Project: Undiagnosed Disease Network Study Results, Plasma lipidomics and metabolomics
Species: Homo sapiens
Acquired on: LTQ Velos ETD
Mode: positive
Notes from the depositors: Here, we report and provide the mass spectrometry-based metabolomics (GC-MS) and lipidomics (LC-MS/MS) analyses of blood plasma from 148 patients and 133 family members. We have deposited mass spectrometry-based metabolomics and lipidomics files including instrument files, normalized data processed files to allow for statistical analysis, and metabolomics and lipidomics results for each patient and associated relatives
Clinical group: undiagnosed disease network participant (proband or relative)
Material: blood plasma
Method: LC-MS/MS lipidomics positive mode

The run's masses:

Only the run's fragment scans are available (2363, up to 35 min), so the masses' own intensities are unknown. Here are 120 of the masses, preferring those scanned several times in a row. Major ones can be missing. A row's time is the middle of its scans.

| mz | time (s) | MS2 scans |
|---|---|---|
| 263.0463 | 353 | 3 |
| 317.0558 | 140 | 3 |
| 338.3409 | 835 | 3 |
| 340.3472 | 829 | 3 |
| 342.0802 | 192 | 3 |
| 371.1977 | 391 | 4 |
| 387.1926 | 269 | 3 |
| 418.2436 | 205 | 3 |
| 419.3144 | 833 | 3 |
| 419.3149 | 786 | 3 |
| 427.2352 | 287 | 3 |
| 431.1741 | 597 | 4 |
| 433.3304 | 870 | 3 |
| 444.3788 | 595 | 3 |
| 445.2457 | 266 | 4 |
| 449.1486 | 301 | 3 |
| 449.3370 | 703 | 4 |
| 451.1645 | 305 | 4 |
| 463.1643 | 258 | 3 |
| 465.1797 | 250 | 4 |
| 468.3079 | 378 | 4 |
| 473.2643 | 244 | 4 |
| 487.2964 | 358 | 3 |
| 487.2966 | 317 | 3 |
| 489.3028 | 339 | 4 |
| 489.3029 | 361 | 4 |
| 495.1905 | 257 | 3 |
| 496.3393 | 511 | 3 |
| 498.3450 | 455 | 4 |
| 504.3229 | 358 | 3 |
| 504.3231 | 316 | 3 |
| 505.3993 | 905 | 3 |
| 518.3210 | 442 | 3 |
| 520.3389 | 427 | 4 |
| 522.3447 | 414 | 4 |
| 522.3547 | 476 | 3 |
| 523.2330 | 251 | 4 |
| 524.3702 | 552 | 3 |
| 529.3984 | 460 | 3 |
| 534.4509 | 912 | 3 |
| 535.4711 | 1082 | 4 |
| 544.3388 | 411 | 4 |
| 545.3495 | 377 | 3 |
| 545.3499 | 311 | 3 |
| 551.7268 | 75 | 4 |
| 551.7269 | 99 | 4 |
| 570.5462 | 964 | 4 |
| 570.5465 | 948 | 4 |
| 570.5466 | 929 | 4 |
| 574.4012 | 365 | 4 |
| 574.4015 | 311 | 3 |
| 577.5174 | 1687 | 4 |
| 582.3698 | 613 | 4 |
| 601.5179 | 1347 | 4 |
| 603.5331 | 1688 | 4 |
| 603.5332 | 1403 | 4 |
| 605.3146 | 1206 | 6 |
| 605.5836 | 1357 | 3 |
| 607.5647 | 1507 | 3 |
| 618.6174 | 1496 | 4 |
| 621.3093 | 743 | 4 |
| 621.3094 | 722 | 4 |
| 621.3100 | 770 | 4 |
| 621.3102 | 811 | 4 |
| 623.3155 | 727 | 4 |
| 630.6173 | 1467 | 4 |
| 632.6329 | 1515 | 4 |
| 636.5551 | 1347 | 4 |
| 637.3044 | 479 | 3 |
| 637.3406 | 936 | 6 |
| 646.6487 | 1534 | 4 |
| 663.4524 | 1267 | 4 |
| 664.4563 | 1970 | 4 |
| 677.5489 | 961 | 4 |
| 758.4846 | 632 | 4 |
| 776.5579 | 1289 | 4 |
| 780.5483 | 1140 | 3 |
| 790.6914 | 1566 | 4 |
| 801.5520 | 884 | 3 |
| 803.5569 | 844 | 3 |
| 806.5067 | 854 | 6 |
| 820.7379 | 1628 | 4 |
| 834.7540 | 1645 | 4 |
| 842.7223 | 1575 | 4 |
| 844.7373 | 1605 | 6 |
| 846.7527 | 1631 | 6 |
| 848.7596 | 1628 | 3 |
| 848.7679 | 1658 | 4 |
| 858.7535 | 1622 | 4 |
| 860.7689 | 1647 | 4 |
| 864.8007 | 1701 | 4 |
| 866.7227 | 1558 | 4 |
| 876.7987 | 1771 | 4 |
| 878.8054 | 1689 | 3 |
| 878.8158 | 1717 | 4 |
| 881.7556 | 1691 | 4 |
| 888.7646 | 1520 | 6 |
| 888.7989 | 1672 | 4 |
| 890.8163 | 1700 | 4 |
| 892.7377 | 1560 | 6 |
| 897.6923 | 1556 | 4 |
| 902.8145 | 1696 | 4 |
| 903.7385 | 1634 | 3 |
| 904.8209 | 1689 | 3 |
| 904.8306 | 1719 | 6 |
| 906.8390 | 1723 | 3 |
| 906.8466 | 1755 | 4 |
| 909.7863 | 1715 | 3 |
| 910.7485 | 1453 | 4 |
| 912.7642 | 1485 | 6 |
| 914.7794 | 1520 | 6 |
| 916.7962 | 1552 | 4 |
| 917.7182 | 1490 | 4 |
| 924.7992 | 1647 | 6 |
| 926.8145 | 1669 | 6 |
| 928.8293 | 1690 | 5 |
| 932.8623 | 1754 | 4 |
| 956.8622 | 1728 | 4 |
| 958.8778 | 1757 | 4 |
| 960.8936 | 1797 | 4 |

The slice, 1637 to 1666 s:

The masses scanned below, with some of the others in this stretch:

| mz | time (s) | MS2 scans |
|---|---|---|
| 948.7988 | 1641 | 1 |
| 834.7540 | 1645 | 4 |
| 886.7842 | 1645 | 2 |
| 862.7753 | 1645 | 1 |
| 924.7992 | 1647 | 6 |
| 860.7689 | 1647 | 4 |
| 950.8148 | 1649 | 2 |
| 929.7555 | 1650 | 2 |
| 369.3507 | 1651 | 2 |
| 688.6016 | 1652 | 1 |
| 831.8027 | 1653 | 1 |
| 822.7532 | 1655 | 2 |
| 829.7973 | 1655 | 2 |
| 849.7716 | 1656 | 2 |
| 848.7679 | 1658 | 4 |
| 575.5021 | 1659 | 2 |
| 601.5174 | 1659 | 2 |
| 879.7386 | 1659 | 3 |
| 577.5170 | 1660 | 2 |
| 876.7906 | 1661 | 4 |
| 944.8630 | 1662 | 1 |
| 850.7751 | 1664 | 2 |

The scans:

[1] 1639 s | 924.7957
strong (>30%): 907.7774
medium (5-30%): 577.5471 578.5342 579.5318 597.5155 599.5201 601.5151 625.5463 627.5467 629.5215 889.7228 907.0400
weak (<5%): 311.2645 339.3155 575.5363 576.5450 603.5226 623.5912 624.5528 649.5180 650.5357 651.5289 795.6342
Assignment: The ion is C59H106NO6+. This scan alone may not settle the call.

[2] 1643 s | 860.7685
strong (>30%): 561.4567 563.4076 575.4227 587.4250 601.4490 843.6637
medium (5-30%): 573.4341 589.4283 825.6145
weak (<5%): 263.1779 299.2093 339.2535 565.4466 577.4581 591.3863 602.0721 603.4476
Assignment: Best ion formula, uncertain: C54H102NO6+. Much of the strong signal is not assigned to this ion.

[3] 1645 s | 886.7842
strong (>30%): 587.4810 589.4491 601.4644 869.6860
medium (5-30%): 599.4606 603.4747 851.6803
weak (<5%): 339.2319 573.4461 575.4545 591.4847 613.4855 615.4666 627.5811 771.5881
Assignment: Best ion formula, uncertain: C56H104NO6+. Much of the strong signal is not assigned to this ion.

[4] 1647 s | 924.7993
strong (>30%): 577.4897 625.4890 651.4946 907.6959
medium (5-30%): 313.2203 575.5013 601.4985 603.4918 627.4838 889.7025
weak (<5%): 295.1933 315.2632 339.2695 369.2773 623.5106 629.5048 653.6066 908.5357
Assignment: The ion is C59H106NO6+. This scan alone may not settle the call. Much of the strong signal is not assigned to this ion.

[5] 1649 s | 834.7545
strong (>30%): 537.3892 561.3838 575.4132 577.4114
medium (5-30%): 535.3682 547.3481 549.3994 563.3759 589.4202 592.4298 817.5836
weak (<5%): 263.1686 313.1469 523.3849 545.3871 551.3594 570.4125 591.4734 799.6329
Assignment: The ion is C52H100NO6+. This scan alone may not settle the call. Much of the strong signal is not assigned to this ion.

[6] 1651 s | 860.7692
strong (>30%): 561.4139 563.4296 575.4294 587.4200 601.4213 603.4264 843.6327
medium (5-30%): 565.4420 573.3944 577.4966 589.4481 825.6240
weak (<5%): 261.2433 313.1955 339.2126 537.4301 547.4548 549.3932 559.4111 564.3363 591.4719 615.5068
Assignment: Best ion formula, uncertain: C54H102NO6+. This scan alone may not settle the call. Much of the strong signal is not assigned to this ion.

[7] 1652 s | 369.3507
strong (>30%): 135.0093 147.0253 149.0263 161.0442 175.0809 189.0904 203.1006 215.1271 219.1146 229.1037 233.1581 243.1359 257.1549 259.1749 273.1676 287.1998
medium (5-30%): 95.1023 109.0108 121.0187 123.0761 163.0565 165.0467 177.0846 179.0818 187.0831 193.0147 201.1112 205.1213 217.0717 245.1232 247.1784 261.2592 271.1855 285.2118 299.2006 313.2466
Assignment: The ion is C27H45+. This scan alone may not settle the call. Much of the strong signal is not assigned to this ion.

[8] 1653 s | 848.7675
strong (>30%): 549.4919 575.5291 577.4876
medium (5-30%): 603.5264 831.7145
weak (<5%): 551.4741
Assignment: The ion is C53H102NO6+.

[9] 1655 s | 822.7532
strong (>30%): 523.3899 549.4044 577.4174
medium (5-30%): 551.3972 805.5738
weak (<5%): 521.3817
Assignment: The ion is C51H100NO6+. This scan alone may not settle the call. Much of the strong signal is not assigned to this ion.

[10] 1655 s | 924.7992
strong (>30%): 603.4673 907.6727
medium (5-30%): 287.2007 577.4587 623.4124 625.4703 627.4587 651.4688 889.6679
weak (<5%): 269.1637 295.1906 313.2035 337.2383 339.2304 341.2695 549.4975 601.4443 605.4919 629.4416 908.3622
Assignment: The ion is C59H106NO6+. This scan alone may not settle the call.

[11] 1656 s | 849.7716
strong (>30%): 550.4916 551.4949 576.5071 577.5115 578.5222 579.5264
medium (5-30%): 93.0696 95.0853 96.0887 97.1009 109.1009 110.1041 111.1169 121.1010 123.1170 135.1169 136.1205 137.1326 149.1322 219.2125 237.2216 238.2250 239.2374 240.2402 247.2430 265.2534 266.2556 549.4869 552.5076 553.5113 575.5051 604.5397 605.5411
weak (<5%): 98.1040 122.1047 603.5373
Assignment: The ion is C53H102NO6+. The selected precursor is its M+1 isotope peak.

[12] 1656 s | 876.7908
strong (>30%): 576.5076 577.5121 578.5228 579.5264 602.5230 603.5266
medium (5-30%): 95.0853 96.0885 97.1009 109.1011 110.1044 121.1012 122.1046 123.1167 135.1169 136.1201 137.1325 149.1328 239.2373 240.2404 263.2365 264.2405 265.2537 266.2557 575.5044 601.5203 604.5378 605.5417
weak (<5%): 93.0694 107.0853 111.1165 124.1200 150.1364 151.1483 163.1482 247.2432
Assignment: Best ion formula, uncertain: C55H104NO6+. The selected precursor is its M+2 isotope peak.

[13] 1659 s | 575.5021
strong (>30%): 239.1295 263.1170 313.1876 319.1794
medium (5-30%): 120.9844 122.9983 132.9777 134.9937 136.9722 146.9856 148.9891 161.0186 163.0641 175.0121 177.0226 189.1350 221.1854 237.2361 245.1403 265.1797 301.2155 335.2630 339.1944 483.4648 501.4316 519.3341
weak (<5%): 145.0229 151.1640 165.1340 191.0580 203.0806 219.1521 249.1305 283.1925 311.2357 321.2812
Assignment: The ion is C37H67O4+. This scan alone may not settle the call. Much of the strong signal is not assigned to this ion.

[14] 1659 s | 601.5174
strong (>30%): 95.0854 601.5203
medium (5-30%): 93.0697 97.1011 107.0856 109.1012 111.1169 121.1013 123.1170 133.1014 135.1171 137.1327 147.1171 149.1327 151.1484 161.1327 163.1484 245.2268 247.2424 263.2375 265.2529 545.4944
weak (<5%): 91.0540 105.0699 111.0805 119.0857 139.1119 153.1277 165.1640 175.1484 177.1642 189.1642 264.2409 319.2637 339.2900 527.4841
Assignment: Best ion formula, uncertain: C39H69O4+.
Fragment ions:
- 601.5203 C39H69O4+ (precursor)
- 545.4944 C36H65O3+
- 527.4841 C36H63O2+
- 339.2900 C21H39O3+
- 319.2637 C21H35O2+
- 265.2529 C18H33O+
- 263.2375 C18H31O+
- 247.2424 C18H31+
- 245.2268 C18H29+
- 189.1642 C14H21+
- 177.1642 C13H21+
- 175.1484 C13H19+
- 165.1640 C12H21+
- 163.1484 C12H19+
- 161.1327 C12H17+
- 153.1277 C10H17O+
- 151.1484 C11H19+
- 149.1327 C11H17+
- 147.1171 C11H15+
- 139.1119 C9H15O+
- 137.1327 C10H17+
- 135.1171 C10H15+
- 133.1014 C10H13+
- 123.1170 C9H15+
- 121.1013 C9H13+
- 119.0857 C9H11+
- 111.1169 C8H15+
- 111.0805 C7H11O+
- 109.1012 C8H13+
- 107.0856 C8H11+
- 105.0699 C8H9+
- 97.1011 C7H13+
- 95.0854 C7H11+
- 93.0697 C7H9+
- 91.0540 C7H7+

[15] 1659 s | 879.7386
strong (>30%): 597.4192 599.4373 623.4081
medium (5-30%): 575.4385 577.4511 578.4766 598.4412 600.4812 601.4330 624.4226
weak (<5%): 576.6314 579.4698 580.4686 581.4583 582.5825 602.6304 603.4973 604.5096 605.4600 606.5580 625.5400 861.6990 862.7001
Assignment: The ion is C55H100NaO6+. This scan alone may not settle the call. Much of the strong signal is not assigned to this ion.

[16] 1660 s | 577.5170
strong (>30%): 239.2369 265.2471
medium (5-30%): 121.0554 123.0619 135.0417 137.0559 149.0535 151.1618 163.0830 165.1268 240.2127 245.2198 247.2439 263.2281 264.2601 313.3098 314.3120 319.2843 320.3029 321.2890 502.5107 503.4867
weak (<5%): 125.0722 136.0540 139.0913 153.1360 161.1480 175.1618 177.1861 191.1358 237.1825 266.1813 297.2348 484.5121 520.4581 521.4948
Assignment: The ion is C37H69O4+. This scan alone may not settle the call.

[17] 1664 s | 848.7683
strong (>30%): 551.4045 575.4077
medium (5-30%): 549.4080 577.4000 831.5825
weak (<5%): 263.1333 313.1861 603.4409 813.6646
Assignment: The ion is C53H102NO6+. This scan alone may not settle the call. Much of the strong signal is not assigned to this ion.

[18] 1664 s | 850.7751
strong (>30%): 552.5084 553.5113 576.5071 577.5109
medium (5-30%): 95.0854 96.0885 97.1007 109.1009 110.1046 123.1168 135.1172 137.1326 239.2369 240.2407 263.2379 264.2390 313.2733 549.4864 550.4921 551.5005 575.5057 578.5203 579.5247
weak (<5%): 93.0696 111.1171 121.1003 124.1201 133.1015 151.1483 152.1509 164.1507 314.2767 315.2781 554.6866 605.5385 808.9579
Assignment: The ion is C53H102NO6+. The selected precursor is its M+2 isotope peak.

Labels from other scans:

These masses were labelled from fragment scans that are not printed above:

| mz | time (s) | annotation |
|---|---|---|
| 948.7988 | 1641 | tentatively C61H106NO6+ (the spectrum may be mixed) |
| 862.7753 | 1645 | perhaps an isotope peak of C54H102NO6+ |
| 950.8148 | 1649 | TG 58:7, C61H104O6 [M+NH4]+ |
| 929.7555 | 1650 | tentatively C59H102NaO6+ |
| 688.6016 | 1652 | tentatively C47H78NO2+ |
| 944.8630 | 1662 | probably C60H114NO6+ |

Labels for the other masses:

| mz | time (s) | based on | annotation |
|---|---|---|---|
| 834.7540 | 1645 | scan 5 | probably C52H100NO6+ (the spectrum may be mixed) |
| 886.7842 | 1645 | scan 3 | tentatively C56H104NO6+ (the spectrum may be mixed) |
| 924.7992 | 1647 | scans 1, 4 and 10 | probably C59H106NO6+ |
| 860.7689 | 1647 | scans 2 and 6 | tentatively C54H102NO6+ (the spectrum may be mixed) |
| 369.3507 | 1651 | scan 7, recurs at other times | probably C27H45+ (the spectrum may be mixed) (perhaps background, or a peak's tail) |
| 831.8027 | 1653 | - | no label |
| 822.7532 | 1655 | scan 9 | probably C51H100NO6+ (the spectrum may be mixed) |
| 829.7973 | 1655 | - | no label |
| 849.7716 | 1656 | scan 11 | perhaps an isotope peak of C53H102NO6+ |
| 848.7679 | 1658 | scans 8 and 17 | probably C53H102NO6+ |
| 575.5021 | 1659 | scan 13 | probably C37H67O4+ (the spectrum may be mixed) |
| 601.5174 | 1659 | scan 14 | tentatively C39H69O4+ |
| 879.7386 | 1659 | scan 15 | probably C55H100NaO6+ (the spectrum may be mixed) |
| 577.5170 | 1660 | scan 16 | probably C37H69O4+ |
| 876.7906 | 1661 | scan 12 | perhaps an isotope peak of C55H104NO6+ |
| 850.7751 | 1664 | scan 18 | perhaps an isotope peak of C53H102NO6+ |